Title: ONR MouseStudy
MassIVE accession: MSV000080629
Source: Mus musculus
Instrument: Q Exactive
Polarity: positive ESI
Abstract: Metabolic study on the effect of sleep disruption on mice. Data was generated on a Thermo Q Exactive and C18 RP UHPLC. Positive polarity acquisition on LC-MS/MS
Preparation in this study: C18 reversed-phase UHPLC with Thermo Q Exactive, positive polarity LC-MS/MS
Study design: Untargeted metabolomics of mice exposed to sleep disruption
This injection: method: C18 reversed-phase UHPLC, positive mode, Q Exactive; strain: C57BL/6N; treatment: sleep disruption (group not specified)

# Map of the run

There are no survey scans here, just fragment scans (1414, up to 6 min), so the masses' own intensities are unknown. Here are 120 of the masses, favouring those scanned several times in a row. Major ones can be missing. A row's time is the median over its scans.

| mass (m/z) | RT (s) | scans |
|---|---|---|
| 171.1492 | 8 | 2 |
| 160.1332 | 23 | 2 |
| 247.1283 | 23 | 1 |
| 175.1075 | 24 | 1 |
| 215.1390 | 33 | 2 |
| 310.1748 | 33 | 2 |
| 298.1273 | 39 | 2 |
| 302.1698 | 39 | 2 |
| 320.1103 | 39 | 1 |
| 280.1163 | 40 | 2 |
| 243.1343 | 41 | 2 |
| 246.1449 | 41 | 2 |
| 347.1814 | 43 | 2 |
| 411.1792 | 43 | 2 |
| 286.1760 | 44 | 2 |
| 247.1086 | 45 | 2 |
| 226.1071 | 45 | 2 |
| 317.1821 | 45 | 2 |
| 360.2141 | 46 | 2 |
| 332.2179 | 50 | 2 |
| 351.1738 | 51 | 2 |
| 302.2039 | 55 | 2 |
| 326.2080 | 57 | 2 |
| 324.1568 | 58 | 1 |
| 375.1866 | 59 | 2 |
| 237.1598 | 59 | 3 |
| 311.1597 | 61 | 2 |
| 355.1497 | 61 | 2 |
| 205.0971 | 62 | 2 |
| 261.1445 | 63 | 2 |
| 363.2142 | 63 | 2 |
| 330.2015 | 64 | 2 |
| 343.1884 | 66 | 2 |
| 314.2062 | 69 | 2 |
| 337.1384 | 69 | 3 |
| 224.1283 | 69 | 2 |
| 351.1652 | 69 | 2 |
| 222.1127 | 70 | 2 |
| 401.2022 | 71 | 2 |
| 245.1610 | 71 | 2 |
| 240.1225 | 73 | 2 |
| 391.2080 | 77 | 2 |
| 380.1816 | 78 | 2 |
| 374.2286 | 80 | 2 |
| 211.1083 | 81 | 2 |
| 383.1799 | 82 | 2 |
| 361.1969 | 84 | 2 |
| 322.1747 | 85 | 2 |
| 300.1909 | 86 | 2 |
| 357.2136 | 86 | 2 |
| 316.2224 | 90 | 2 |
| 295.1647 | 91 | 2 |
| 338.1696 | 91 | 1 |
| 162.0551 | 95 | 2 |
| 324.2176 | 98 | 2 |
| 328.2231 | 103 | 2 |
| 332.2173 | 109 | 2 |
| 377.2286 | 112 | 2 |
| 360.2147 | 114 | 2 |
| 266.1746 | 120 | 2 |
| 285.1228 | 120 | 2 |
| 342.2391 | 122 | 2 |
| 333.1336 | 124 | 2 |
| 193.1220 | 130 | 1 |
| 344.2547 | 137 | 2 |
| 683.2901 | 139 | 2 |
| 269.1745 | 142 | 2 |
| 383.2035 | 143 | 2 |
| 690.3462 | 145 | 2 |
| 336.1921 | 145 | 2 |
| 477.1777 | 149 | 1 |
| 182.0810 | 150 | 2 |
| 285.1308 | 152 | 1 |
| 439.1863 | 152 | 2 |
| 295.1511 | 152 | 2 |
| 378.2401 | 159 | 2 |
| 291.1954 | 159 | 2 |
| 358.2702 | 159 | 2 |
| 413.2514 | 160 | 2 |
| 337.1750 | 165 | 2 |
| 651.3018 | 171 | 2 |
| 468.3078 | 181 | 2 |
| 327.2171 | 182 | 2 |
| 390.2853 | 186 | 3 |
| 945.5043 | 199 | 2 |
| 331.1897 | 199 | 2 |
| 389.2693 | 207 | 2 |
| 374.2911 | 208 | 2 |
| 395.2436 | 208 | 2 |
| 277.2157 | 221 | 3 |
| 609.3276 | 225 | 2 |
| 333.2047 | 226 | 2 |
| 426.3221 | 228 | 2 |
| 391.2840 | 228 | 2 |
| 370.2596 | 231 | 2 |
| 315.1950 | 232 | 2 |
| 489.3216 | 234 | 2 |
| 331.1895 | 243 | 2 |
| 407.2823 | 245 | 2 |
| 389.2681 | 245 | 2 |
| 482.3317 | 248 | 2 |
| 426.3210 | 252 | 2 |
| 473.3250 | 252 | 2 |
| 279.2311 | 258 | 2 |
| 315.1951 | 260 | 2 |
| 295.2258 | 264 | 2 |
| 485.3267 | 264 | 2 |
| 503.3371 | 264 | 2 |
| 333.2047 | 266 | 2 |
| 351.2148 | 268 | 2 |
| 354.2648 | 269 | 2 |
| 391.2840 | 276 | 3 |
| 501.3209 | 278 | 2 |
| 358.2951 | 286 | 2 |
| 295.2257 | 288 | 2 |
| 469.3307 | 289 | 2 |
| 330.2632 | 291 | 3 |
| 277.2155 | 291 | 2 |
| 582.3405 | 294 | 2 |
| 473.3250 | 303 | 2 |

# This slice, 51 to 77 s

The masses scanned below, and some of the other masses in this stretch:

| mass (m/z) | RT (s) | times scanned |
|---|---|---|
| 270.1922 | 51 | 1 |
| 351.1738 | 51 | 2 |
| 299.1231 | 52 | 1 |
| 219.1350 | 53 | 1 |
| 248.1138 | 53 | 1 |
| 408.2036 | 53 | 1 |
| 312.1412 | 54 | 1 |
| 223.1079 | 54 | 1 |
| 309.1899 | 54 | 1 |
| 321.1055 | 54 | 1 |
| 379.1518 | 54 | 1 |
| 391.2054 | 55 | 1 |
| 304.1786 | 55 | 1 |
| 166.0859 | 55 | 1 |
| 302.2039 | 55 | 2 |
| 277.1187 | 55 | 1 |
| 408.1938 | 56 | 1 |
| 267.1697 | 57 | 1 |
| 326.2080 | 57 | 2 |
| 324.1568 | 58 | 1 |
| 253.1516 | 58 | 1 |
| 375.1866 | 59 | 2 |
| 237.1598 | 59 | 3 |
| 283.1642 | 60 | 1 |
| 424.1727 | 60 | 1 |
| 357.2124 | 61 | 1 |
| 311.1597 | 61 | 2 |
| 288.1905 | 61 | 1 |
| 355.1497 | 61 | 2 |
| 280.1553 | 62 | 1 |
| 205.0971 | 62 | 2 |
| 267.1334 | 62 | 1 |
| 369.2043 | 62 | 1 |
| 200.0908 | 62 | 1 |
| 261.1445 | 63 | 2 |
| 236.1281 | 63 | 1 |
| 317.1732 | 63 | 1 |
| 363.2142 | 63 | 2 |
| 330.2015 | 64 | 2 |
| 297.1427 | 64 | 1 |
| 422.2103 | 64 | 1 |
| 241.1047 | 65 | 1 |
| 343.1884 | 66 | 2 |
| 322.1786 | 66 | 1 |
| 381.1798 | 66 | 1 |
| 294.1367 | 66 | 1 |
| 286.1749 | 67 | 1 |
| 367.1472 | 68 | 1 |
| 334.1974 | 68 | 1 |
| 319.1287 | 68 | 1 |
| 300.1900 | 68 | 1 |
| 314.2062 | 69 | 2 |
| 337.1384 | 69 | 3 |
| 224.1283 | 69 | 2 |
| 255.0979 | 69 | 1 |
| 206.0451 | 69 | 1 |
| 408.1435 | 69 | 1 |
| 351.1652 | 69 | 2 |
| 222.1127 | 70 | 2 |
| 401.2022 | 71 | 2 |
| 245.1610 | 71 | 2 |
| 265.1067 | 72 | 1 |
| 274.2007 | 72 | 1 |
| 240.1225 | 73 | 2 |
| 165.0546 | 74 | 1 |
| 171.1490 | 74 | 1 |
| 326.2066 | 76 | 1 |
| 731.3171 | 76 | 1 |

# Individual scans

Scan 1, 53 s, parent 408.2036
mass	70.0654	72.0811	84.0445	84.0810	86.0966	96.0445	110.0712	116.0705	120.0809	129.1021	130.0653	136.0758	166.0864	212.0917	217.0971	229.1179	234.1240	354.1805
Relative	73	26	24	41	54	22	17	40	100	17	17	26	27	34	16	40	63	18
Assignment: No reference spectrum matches. Ranked ion formulas (unconfirmed): C20H31N3O4P+, score 0.62. Top candidate: [M+H]+ of C20H30N3O4P. If C20H31N3O4P+: fragment formulas: 136.0758 C8H10NO+, 130.0653 C9H8N+, 129.1021 C6H13N2O+, 120.0809 C8H10N+, 110.0712 C5H8N3+, 96.0445 C5H6NO+, 86.0966 C5H12N+, 84.0810 C5H10N+, 84.0445 C4H6NO+, 72.0811 C4H10N+, 70.0654 C4H8N+.

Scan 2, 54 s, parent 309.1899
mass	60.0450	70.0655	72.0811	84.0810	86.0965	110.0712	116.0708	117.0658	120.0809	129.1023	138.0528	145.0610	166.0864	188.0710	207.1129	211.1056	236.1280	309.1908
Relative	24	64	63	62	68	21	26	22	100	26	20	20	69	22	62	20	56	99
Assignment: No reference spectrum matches. Formula: undetermined. Fragments with one fitting formula: 129.1023 C6H13N2O+, 117.0658 C4H9N2O2+, 116.0708 C5H10NO2+, 86.0965 C5H12N+, 84.0810 C5H10N+, 72.0811 C4H10N+, 70.0655 C4H8N+, 60.0450 C2H6NO+. Possible markers: 86.0965 (leucine or isoleucine immonium), 84.0810 (lysine or pipecolate immonium), 70.0655 (proline immonium).

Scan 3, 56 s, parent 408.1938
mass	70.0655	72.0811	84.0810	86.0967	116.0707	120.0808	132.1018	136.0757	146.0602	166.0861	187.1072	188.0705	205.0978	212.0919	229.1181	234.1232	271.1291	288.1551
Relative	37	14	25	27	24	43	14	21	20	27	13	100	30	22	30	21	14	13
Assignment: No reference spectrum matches. Formula: undetermined. Fragments with one fitting formula: 120.0808 C8H10N+, 116.0707 C5H10NO2+, 86.0967 C5H12N+, 84.0810 C5H10N+, 72.0811 C4H10N+, 70.0655 C4H8N+. Possible markers: 120.0808 (phenylalanine immonium), 86.0967 (leucine or isoleucine immonium), 84.0810 (lysine or pipecolate immonium).

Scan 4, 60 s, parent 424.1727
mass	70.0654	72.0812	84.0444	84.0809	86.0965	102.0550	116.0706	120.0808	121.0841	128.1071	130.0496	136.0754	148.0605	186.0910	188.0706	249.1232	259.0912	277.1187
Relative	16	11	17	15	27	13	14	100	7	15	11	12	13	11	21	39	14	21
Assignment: Tentatively Phe-Glu-Glu, NC(Cc1ccccc1)C(=O)NC(CCC(=O)O)C(=O)NC(CCC(=O)O)C(=O)O or a related isomer (C19H25N3O8, [M+H]+).
Peak assignments: 70.0654 C4H8N+; 72.0812 C4H10N+; 84.0444 C4H6NO+; 84.0809 C5H10N+; 86.0965 C5H12N+; 102.0550 C4H8NO2+; 116.0706 C5H10NO2+; 120.0808 C8H10N+; 128.1071 C7H14NO+; 130.0496 C5H8NO3+; 136.0754 C8H10NO+; 148.0605 C5H10NO4+; 186.0910 C12H12NO+; 188.0706 C11H10NO2+; 249.1232 C13H17N2O3+; 259.0912 C10H15N2O6+; 277.1187 C14H17N2O4+
Chance of each structure for C19H25N3O8 [M+H]+: Phe-Glu-Glu, NC(Cc1ccccc1)C(=O)NC(CCC(=O)O)C(=O)NC(CCC(=O)O)C(=O)O (0.39); Glu-Phe-Glu, NC(CCC(=O)O)C(=O)NC(Cc1ccccc1)C(=O)NC(CCC(=O)O)C(=O)O (0.09); other (0.52)

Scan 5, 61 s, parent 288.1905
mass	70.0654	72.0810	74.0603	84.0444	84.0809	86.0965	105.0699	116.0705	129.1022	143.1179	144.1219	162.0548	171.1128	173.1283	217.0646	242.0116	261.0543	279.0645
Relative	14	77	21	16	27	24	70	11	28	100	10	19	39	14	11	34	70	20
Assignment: Tentatively Ala-Val-Val, CC(N)C(=O)NC(C(=O)NC(C(=O)O)C(C)C)C(C)C or a related isomer (C13H25N3O4, [M+H]+).
Peak assignments: 70.0654 C4H8N+; 72.0810 C4H10N+; 74.0603 C3H8NO+; 84.0444 C4H6NO+; 84.0809 C5H10N+; 86.0965 C5H12N+; 105.0699 C8H9+; 116.0705 C5H10NO2+; 129.1022 C6H13N2O+; 143.1179 C7H15N2O+; 171.1128 C8H15N2O2+; 173.1283 C8H17N2O2+

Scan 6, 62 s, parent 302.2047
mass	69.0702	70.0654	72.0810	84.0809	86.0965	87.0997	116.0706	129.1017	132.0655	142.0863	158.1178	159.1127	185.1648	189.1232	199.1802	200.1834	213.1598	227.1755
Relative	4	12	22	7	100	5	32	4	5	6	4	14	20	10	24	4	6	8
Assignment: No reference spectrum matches. Formula: undetermined. Fragments with one fitting formula: 86.0965 C5H12N+, 84.0809 C5H10N+, 72.0810 C4H10N+, 70.0654 C4H8N+. Possible markers: 86.0965 (leucine or isoleucine immonium).

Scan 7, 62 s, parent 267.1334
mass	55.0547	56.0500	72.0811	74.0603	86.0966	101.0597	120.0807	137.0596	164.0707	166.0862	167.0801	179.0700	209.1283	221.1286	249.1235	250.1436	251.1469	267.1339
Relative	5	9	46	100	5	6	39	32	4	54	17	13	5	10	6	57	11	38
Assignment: [M+H]+ of C13H18N2O4; probably H-Thr-Phe-OH, CC(O)C(N)C(=O)NC(Cc1ccccc1)C(=O)O or a near isomer. Likely class: Carboxylic acids and derivatives.
Peak assignments: 55.0547 C4H7+; 56.0500 C3H6N+; 72.0811 C4H10N+; 74.0603 C3H8NO+; 86.0966 C5H12N+; 101.0597 C5H9O2+; 120.0807 C8H10N+; 137.0596 C8H9O2+; 164.0707 C9H10NO2+; 166.0862 C9H12NO2+; 179.0700 C10H11O3+ (C3H8N2O lost); 209.1283 C11H17N2O2+ (C2H2O2 lost); 221.1286 C12H17N2O2+ (CH2O2 lost); 249.1235 C13H17N2O3+ (H2O lost); 267.1339 C13H19N2O4+ (precursor)

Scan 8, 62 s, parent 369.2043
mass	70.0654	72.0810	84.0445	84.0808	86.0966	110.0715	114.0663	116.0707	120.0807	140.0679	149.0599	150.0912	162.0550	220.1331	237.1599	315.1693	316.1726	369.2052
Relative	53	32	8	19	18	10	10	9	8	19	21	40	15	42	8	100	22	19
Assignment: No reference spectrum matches. Formula: undetermined. Fragments with one fitting formula: 120.0807 C8H10N+, 116.0707 C5H10NO2+, 86.0966 C5H12N+, 84.0808 C5H10N+, 84.0445 C4H6NO+, 72.0810 C4H10N+, 70.0654 C4H8N+. Possible markers: 86.0966 (leucine or isoleucine immonium), 84.0808 (lysine or pipecolate immonium), 70.0654 (proline immonium).

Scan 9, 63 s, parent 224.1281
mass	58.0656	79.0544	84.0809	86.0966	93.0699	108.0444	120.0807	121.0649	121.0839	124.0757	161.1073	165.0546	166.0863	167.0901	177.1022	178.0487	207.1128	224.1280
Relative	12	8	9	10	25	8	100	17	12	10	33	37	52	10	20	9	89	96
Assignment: Composition C12H18NO3+; not identified further. This scan alone may not settle the call.
Peak assignments: 58.0656 C3H8N+; 79.0544 C6H7+; 84.0809 C5H10N+; 86.0966 C5H12N+; 93.0699 C7H9+; 108.0444 C6H6NO+; 120.0807 C8H10N+; 121.0649 C8H9O+; 124.0757 C7H10NO+; 165.0546 C9H9O3+ (C3H9N lost); 166.0863 C9H12NO2+ (C3H6O lost); 224.1280 C12H18NO3+ (precursor)

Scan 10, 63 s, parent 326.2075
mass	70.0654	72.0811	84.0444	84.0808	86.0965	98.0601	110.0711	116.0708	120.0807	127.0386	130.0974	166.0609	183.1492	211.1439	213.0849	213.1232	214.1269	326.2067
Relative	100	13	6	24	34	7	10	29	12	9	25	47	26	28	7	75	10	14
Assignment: Tentatively Ile-Pro-Pro, CCC(C)C(N)C(=O)N1CCCC1C(=O)N1CCCC1C(=O)O or a related isomer (C16H27N3O4, [M+H]+). Likely class: Polypeptides.
Peak assignments: 70.0654 C4H8N+; 72.0811 C4H10N+; 84.0444 C4H6NO+; 84.0808 C5H10N+; 86.0965 C5H12N+; 98.0601 C5H8NO+; 110.0711 C5H8N3+; 116.0708 C5H10NO2+; 120.0807 C8H10N+; 127.0386 C6H7O3+; 130.0974 C5H12N3O+; 166.0609 C7H8N3O2+; 183.1492 C10H19N2O+; 211.1439 C11H19N2O2+; 213.1232 C10H17N2O3+; 326.2067 C16H28N3O4+ (precursor)

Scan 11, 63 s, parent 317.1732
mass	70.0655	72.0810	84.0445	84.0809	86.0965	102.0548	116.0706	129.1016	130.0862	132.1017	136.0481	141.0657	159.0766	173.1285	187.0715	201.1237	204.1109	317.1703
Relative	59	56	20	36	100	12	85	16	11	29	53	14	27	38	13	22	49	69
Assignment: Ion formula probably C14H25N2O6+.
Peak assignments: 70.0655 C4H8N+; 72.0810 C4H10N+; 84.0445 C4H6NO+; 84.0809 C5H10N+; 86.0965 C5H12N+; 102.0548 C4H8NO2+; 116.0706 C5H10NO2+; 129.1016 C6H13N2O+; 130.0862 C6H12NO2+; 132.1017 C6H14NO2+; 141.0657 C6H9N2O2+; 159.0766 C6H11N2O3+; 173.1285 C8H17N2O2+; 187.0715 C7H11N2O4+; 201.1237 C9H17N2O3+; 317.1703 C14H25N2O6+ (precursor)

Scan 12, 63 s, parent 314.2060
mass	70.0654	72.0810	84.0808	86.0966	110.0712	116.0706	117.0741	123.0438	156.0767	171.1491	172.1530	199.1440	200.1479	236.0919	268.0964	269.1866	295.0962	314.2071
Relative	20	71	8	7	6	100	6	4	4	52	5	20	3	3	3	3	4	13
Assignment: Tentatively Val-Val-Pro, CC(C)C(N)C(=O)NC(C(=O)N1CCCC1C(=O)O)C(C)C or a related isomer (C15H27N3O4, [M+H]+). Likely class: Carboxylic acids and derivatives.
Peak assignments: 70.0654 C4H8N+; 72.0810 C4H10N+; 84.0808 C5H10N+; 86.0966 C5H12N+; 110.0712 C5H8N3+; 116.0706 C5H10NO2+; 156.0767 C6H10N3O2+; 171.1491 C9H19N2O+; 199.1440 C10H19N2O2+; 314.2071 C15H28N3O4+ (precursor)

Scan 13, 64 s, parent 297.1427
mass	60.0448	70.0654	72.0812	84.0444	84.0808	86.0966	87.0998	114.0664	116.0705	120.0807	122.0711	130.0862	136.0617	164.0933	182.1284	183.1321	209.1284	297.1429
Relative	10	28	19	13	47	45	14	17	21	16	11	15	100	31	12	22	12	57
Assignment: Likely formula C14H20N2O5 ([M+H]+, ion C14H21N2O5+). This scan alone may not settle the call.
Peak assignments: 60.0448 C2H6NO+; 70.0654 C4H8N+; 72.0812 C4H10N+; 84.0444 C4H6NO+; 84.0808 C5H10N+; 86.0966 C5H12N+; 116.0705 C5H10NO2+; 120.0807 C8H10N+; 130.0862 C6H12NO2+; 209.1284 C11H17N2O2+ (C3H4O3 lost); 297.1429 C14H21N2O5+ (precursor)
Chance of each structure: CC(=O)NC(CCCCn1cc(O)c(=O)cc1C)C(=O)O as [M+H]+ (in silico) (0.04); CC(=O)NC(CCCCn1ccc(=O)c(O)c1C)C(=O)O as [M+H]+ (in silico) (0.03); CC(=O)NC(CCCC[n+]1cc(O)cc(CO)c1)C(=O)O as [M]+ (0.03); other (0.90)

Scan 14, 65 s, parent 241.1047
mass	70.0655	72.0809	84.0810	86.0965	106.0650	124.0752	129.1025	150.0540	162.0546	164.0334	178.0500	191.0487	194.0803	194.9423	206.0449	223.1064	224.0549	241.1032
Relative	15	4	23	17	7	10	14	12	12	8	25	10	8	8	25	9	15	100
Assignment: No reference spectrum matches. Formula: undetermined. Fragments with one fitting formula: 129.1025 C6H13N2O+, 106.0650 C7H8N+, 86.0965 C5H12N+, 84.0810 C5H10N+, 72.0809 C4H10N+, 70.0655 C4H8N+. Possible markers: 86.0965 (leucine or isoleucine immonium), 84.0810 (lysine or pipecolate immonium), 70.0655 (proline immonium).

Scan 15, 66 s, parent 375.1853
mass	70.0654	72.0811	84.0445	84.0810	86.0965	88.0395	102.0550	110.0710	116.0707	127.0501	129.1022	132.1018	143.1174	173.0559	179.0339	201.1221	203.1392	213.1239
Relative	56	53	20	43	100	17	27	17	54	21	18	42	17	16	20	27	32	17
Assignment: Likely formula C15H26N4O7 ([M+H]+, ion C15H27N4O7+). This scan alone may not settle the call.
Peak assignments: 70.0654 C4H8N+; 72.0811 C4H10N+; 84.0445 C4H6NO+; 84.0810 C5H10N+; 86.0965 C5H12N+; 88.0395 C3H6NO2+; 102.0550 C4H8NO2+; 110.0710 C5H8N3+; 116.0707 C5H10NO2+; 127.0501 C5H7N2O2+; 129.1022 C6H13N2O+; 132.1018 C6H14NO2+; 143.1174 C7H15N2O+; 173.0559 C6H9N2O4+; 179.0339 C9H7O4+; 203.1392 C9H19N2O3+; 213.1239 C10H17N2O3+

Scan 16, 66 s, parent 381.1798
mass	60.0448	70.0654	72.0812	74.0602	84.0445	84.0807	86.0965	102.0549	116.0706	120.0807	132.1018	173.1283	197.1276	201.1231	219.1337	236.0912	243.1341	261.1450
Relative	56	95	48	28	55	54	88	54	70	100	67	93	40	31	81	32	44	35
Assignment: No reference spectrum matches. Ranked ion formulas (unconfirmed): C22H25N2O4+, score 0.43. Fragments with one fitting formula: 120.0807 C8H10N+, 116.0706 C5H10NO2+, 102.0549 C4H8NO2+, 86.0965 C5H12N+, 84.0807 C5H10N+, 84.0445 C4H6NO+, 74.0602 C3H8NO+, 72.0812 C4H10N+, 70.0654 C4H8N+, 60.0448 C2H6NO+. Possible markers: 120.0807 (phenylalanine immonium), 86.0965 (leucine or isoleucine immonium), 84.0807 (lysine or pipecolate immonium).

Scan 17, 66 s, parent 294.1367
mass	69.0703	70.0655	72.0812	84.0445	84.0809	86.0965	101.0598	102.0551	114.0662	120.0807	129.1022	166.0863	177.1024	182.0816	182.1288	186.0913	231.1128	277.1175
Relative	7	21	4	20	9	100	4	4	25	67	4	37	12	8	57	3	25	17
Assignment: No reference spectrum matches. Ranked ion formulas (unconfirmed): C15H21ClN3O+, score 0.73. Top candidate: [M+H]+ of C15H20ClN3O. If C15H21ClN3O+: assigned ions: 182.1288 C9H16N3O+, 177.1024 C10H13N2O+, 120.0807 C8H10N+, 114.0662 C4H8N3O+, 86.0965 C5H12N+, 84.0809 C5H10N+, 84.0445 C4H6NO+, 70.0655 C4H8N+, 69.0703 C5H9+.

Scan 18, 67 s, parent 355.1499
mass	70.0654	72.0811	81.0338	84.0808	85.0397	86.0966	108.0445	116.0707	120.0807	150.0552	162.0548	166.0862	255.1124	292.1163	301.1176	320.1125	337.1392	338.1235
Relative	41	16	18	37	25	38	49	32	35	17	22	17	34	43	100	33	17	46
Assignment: Likely formula C16H22N2O7 ([M+H]+, ion C16H23N2O7+). This scan alone may not settle the call.
Peak assignments: 70.0654 C4H8N+; 72.0811 C4H10N+; 81.0338 C5H5O+; 84.0808 C5H10N+; 85.0397 C3H5N2O+; 86.0966 C5H12N+; 108.0445 C6H6NO+; 116.0707 C5H10NO2+; 120.0807 C8H10N+; 150.0552 C8H8NO2+; 162.0548 C9H8NO2+; 166.0862 C9H12NO2+; 255.1124 C15H15N2O2+; 292.1163 C15H18NO5+ (CH5NO2 lost); 301.1176 C16H17N2O4+ (3 H2O lost); 320.1125 C16H18NO6+ (H2O + NH3 lost); 337.1392 C16H21N2O6+ (H2O lost); 338.1235 C16H20NO7+ (NH3 lost)

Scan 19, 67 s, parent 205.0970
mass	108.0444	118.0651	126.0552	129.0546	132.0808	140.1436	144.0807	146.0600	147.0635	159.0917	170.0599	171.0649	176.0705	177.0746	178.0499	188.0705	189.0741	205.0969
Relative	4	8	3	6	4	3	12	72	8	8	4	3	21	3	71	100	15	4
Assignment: [M+H]+ of C11H12N2O2, probably Tryptophan, NC(Cc1c[nH]c2ccccc12)C(=O)O. Likely class: Indoles and derivatives.
Peak assignments: 108.0444 C6H6NO+ (C5H7NO lost); 118.0651 C8H8N+ (piece *c1c[nH]c2ccccc12); 132.0808 C9H10N+ (piece *Cc1c[nH]c2ccccc12); 144.0807 C10H10N+ (CH3NO2 lost); 146.0600 C9H8NO+ (C2H5NO lost); 159.0917 C10H11N2+ tryptophan immonium; 176.0705 C10H10NO2+ (CH3N lost); 188.0705 C11H10NO2+ (NH3 lost); 205.0969 C11H13N2O2+ (precursor)
Chance of each structure for C11H12N2O2 [M+H]+: Tryptophan, NC(Cc1c[nH]c2ccccc12)C(=O)O (0.87); other (0.13)

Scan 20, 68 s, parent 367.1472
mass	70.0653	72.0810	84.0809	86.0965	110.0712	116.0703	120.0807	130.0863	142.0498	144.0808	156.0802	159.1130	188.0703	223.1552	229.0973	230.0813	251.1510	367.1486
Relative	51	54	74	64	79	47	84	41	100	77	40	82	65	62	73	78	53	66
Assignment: Likely formula C17H22N2O7 ([M+H]+, ion C17H23N2O7+).
Peak assignments: 70.0653 C4H8N+; 72.0810 C4H10N+; 84.0809 C5H10N+; 86.0965 C5H12N+; 116.0703 C5H10NO2+; 120.0807 C8H10N+; 130.0863 C6H12NO2+; 142.0498 C6H8NO3+; 144.0808 C10H10N+; 156.0802 C11H10N+; 159.1130 C7H15N2O2+; 188.0703 C11H10NO2+; 229.0973 C13H13N2O2+; 230.0813 C13H12NO3+; 251.1510 C14H21NO3+•; 367.1486 C17H23N2O7+ (precursor)

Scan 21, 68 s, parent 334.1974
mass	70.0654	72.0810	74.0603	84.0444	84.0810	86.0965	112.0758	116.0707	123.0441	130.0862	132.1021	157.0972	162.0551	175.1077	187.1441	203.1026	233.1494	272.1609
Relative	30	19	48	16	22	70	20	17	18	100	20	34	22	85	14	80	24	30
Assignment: Tentatively Thr-Thr-Leu, CC(C)CC(NC(=O)C(NC(=O)C(N)C(C)O)C(C)O)C(=O)O or a related isomer (C14H27N3O6, [M+H]+). Likely class: Polypeptides.
Peak assignments: 70.0654 C4H8N+; 72.0810 C4H10N+; 74.0603 C3H8NO+; 84.0444 C4H6NO+; 84.0810 C5H10N+; 86.0965 C5H12N+; 112.0758 C6H10NO+; 116.0707 C5H10NO2+; 123.0441 C7H7O2+; 130.0862 C6H12NO2+; 132.1021 C6H14NO2+; 157.0972 C7H13N2O2+; 162.0551 C9H8NO2+; 175.1077 C7H15N2O3+; 187.1441 C9H19N2O2+; 203.1026 C8H15N2O4+; 233.1494 C10H21N2O4+; 272.1609 C12H22N3O4+ (C2H6O2 lost)
Chance of each structure for C14H27N3O6 [M+H]+: Thr-Thr-Leu, CC(C)CC(NC(=O)C(NC(=O)C(N)C(C)O)C(C)O)C(=O)O (0.15); Thr-Thr-Ile, CCC(C)C(NC(=O)C(NC(=O)C(N)C(C)O)C(C)O)C(=O)O (0.11); other (0.74)

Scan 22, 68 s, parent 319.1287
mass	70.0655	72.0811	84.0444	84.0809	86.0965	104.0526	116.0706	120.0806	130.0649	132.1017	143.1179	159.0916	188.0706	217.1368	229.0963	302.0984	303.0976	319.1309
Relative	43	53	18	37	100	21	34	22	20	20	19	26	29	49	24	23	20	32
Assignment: Ion formula probably C16H19N2O5+. Another ion of the same compound would help confirm this.
Peak assignments: 70.0655 C4H8N+; 72.0811 C4H10N+; 84.0444 C4H6NO+; 84.0809 C5H10N+; 86.0965 C5H12N+; 116.0706 C5H10NO2+; 120.0806 C8H10N+; 130.0649 C9H8N+; 132.1017 C6H14NO2+; 159.0916 C10H11N2+; 188.0706 C11H10NO2+; 229.0963 C13H13N2O2+ (C3H6O3 lost); 303.0976 C15H15N2O5+ (CH4 lost); 319.1309 C16H19N2O5+ (precursor)

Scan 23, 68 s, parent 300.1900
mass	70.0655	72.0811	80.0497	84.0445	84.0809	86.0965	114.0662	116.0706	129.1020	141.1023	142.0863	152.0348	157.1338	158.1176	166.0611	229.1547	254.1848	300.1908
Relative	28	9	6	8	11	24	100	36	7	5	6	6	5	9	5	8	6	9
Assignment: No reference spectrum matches. Ranked ion formulas (unconfirmed): C14H26N3O4+, score 0.73. Top candidate: [M+H]+ of C14H25N3O4. If C14H26N3O4+: assigned product ions: 254.1848 C13H24N3O2+, 229.1547 C11H21N2O3+, 158.1176 C8H16NO2+, 157.1338 C8H17N2O+, 152.0348 C7H6NO3+, 142.0863 C7H12NO2+, 141.1023 C7H13N2O+, 129.1020 C6H13N2O+, 116.0706 C5H10NO2+, 114.0662 C4H8N3O+, 86.0965 C5H12N+, 84.0809 C5H10N+, 84.0445 C4H6NO+, 80.0497 C5H6N+, 72.0811 C4H10N+, 70.0655 C4H8N+.

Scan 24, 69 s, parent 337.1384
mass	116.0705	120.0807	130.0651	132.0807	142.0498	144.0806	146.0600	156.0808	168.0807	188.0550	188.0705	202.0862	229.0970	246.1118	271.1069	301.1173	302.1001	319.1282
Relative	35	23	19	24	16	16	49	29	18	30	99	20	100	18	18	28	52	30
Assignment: Likely formula C16H20N2O6 ([M+H]+, ion C16H21N2O6+). This scan alone may not settle the call.
Peak assignments: 116.0705 C5H10NO2+; 120.0807 C8H10N+; 130.0651 C9H8N+; 132.0807 C9H10N+; 142.0498 C6H8NO3+; 144.0806 C10H10N+; 146.0600 C9H8NO+; 156.0808 C11H10N+; 168.0807 C12H10N+; 188.0550 C7H10NO5+; 188.0705 C11H10NO2+; 202.0862 C12H12NO2+; 229.0970 C13H13N2O2+; 246.1118 C14H16NO3+ (C2H5NO3 lost); 271.1069 C15H15N2O3+; 301.1173 C16H17N2O4+ (2 H2O lost); 319.1282 C16H19N2O5+ (H2O lost)

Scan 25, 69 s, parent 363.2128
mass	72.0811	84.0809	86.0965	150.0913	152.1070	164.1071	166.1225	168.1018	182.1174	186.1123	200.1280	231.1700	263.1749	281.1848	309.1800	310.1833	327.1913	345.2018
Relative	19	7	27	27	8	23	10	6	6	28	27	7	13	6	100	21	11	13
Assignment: Likely formula C16H30N2O7 ([M+H]+, ion C16H31N2O7+).
Peak assignments: 72.0811 C4H10N+; 84.0809 C5H10N+; 86.0965 C5H12N+; 150.0913 C9H12NO+; 152.1070 C9H14NO+; 164.1071 C10H14NO+; 166.1225 C10H16NO+; 168.1018 C9H14NO2+; 182.1174 C10H16NO2+; 186.1123 C9H16NO3+; 200.1280 C10H18NO3+; 231.1700 C11H23N2O3+; 263.1749 C15H23N2O2+; 281.1848 C15H25N2O3+; 309.1800 C16H25N2O4+ (3 H2O lost); 327.1913 C16H27N2O5+ (2 H2O lost); 345.2018 C16H29N2O6+ (H2O lost)

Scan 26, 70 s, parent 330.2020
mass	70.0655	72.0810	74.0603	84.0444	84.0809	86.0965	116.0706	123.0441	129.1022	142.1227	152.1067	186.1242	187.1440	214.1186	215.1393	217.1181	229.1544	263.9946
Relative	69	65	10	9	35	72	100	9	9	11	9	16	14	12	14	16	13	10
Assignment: Tentatively Ile-Thr-Pro, CCC(C)C(N)C(=O)NC(C(=O)N1CCCC1C(=O)O)C(C)O or a related isomer (C15H27N3O5, [M+H]+). Likely class: Carboxylic acids and derivatives.
Peak assignments: 70.0655 C4H8N+; 72.0810 C4H10N+; 74.0603 C3H8NO+; 84.0444 C4H6NO+; 84.0809 C5H10N+; 86.0965 C5H12N+; 116.0706 C5H10NO2+; 123.0441 C7H7O2+; 129.1022 C6H13N2O+; 142.1227 C8H16NO+; 152.1067 C9H14NO+; 186.1242 C8H16N3O2+; 187.1440 C9H19N2O2+; 214.1186 C9H16N3O3+; 215.1393 C10H19N2O3+; 217.1181 C9H17N2O4+; 229.1544 C11H21N2O3+
Chance of each structure for C15H27N3O5 [M+H]+: Ile-Thr-Pro, CCC(C)C(N)C(=O)NC(C(=O)N1CCCC1C(=O)O)C(C)O (0.09); Leu-Thr-Pro, CC(C)CC(N)C(=O)NC(C(=O)N1CCCC1C(=O)O)C(C)O (0.07); other (0.84)

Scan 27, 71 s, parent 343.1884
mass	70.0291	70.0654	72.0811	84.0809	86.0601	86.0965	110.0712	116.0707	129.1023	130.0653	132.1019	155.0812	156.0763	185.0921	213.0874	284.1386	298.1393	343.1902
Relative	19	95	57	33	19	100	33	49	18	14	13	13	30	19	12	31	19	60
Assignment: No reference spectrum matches. Formula: undetermined. Fragments with one fitting formula: 156.0763 C6H10N3O2+, 130.0653 C9H8N+, 129.1023 C6H13N2O+, 116.0707 C5H10NO2+, 110.0712 C5H8N3+, 86.0965 C5H12N+, 86.0601 C4H8NO+, 84.0809 C5H10N+, 72.0811 C4H10N+, 70.0654 C4H8N+, 70.0291 C3H4NO+. Possible markers: 110.0712 (histidine immonium), 86.0965 (leucine or isoleucine immonium), 84.0809 (lysine or pipecolate immonium).

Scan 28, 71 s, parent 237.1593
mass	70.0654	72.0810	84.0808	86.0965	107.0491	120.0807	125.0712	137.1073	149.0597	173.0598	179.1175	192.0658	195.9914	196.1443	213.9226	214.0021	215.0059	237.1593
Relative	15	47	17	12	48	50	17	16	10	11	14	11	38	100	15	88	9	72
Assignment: Ion formula probably C13H21N2O2+. This scan alone may not settle the call.

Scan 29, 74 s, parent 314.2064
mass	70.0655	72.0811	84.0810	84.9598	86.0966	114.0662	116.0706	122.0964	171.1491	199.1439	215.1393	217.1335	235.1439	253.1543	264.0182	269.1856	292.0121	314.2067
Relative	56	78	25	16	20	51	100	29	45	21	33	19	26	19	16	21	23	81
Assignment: Likely formula C15H27N3O4 ([M+H]+, ion C15H28N3O4+).
Peak assignments: 70.0655 C4H8N+; 72.0811 C4H10N+; 84.0810 C5H10N+; 86.0966 C5H12N+; 114.0662 C4H8N3O+; 116.0706 C5H10NO2+; 122.0964 C8H12N+; 171.1491 C9H19N2O+; 199.1439 C10H19N2O2+; 215.1393 C10H19N2O3+ (C5H9NO lost); 217.1335 C13H17N2O+; 235.1439 C13H19N2O2+; 253.1543 C13H21N2O3+ (C2H7NO lost); 269.1856 C14H25N2O3+ (CH3NO lost); 314.2067 C15H28N3O4+ (precursor)
Chance of each structure for C15H27N3O4 [M+H]+: Val-Val-Pro, CC(C)C(N)C(=O)NC(C(=O)N1CCCC1C(=O)O)C(C)C (0.46); other (0.54)

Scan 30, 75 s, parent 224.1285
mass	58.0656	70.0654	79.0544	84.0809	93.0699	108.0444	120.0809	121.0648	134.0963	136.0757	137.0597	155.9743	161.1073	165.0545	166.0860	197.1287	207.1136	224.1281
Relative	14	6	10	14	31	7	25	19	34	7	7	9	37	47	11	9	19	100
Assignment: Composition C12H18NO3+; not identified further. This scan alone may not settle the call.
Peak assignments: 58.0656 C3H8N+; 70.0654 C4H8N+; 79.0544 C6H7+; 84.0809 C5H10N+; 93.0699 C7H9+; 108.0444 C6H6NO+; 120.0809 C8H10N+; 121.0648 C8H9O+; 134.0963 C9H12N+ (C3H6O3 lost); 136.0757 C8H10NO+ (C4H8O2 lost); 137.0597 C8H9O2+ (C4H9NO lost); 165.0545 C9H9O3+ (C3H9N lost); 166.0860 C9H12NO2+ (C3H6O lost); 224.1281 C12H18NO3+ (precursor)

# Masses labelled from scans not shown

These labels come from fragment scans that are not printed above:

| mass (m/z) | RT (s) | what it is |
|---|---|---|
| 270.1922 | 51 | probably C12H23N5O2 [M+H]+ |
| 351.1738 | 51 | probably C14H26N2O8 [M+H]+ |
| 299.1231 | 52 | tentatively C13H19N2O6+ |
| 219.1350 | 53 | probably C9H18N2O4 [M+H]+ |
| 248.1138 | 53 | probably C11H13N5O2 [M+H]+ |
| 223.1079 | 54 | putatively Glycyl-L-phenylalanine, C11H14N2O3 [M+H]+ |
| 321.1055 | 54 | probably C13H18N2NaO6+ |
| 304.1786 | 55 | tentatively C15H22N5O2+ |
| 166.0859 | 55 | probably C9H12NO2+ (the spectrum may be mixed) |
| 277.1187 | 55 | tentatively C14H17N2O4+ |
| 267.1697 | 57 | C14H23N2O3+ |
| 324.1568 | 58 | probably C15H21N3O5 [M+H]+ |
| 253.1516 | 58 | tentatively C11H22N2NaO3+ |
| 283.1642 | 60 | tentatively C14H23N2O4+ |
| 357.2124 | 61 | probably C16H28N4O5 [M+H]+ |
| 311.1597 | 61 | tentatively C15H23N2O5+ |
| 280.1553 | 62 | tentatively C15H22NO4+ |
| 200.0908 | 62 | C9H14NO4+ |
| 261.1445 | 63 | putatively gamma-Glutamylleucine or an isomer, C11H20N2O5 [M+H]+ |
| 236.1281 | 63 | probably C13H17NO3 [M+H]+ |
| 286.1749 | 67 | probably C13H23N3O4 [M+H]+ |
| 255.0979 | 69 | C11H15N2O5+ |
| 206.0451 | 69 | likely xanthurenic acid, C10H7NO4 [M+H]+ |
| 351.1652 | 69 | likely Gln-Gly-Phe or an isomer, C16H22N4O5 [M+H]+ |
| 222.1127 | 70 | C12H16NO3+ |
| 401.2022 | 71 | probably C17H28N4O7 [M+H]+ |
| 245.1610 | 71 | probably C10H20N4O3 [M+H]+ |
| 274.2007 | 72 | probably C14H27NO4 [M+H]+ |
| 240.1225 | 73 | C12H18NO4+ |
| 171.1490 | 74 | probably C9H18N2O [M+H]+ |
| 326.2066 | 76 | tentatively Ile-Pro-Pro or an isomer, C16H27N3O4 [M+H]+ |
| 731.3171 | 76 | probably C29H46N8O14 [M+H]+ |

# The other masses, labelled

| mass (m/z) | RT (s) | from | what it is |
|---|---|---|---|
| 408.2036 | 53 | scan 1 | unlabelled |
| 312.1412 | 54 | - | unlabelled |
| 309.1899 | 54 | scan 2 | unlabelled |
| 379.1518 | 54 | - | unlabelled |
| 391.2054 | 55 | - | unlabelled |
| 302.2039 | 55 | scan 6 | unlabelled |
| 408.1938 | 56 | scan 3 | unlabelled |
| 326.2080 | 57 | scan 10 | tentatively Ile-Pro-Pro or an isomer, C16H27N3O4 [M+H]+ |
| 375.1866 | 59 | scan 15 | probably C15H26N4O7 [M+H]+ |
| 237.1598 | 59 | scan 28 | tentatively C13H21N2O2+ |
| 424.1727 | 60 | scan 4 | tentatively Phe-Glu-Glu or an isomer, C19H25N3O8 [M+H]+ |
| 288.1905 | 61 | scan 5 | tentatively Ala-Val-Val or an isomer, C13H25N3O4 [M+H]+ |
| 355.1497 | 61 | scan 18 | probably C16H22N2O7 [M+H]+ |
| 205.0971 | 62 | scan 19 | likely Tryptophan, C11H12N2O2 [M+H]+ |
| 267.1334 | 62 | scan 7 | likely H-Thr-Phe-OH or an isomer, C13H18N2O4 [M+H]+ |
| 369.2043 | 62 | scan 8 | unlabelled |
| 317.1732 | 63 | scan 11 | tentatively C14H25N2O6+ |
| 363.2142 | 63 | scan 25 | probably C16H30N2O7 [M+H]+ |
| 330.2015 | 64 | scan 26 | tentatively Ile-Thr-Pro or an isomer, C15H27N3O5 [M+H]+ |
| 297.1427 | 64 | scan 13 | probably C14H20N2O5 [M+H]+ |
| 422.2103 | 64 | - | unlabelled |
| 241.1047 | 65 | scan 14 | unlabelled |
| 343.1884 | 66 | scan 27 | unlabelled |
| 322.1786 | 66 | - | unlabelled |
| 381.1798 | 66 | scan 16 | unlabelled |
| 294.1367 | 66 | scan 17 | unlabelled |
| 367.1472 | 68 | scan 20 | probably C17H22N2O7 [M+H]+ |
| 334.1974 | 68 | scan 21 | tentatively Thr-Thr-Leu or an isomer, C14H27N3O6 [M+H]+ |
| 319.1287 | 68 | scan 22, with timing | probably [M+H-H2O]+ of the molecule that gives 337.1384 (C16H20N2O6) |
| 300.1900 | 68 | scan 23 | unlabelled |
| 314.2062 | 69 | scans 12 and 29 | tentatively Val-Val-Pro or an isomer, C15H27N3O4 [M+H]+ |
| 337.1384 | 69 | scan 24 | probably C16H20N2O6 [M+H]+ |
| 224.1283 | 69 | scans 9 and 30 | probably C12H18NO3+ |
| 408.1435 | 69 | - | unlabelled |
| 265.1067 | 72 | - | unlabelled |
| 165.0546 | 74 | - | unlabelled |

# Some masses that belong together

- At 69 s, 2 masses probably come from one molecule, C16H20N2O6: 337.1384 [M+H]+ and 319.1287 [M+H-H2O]+.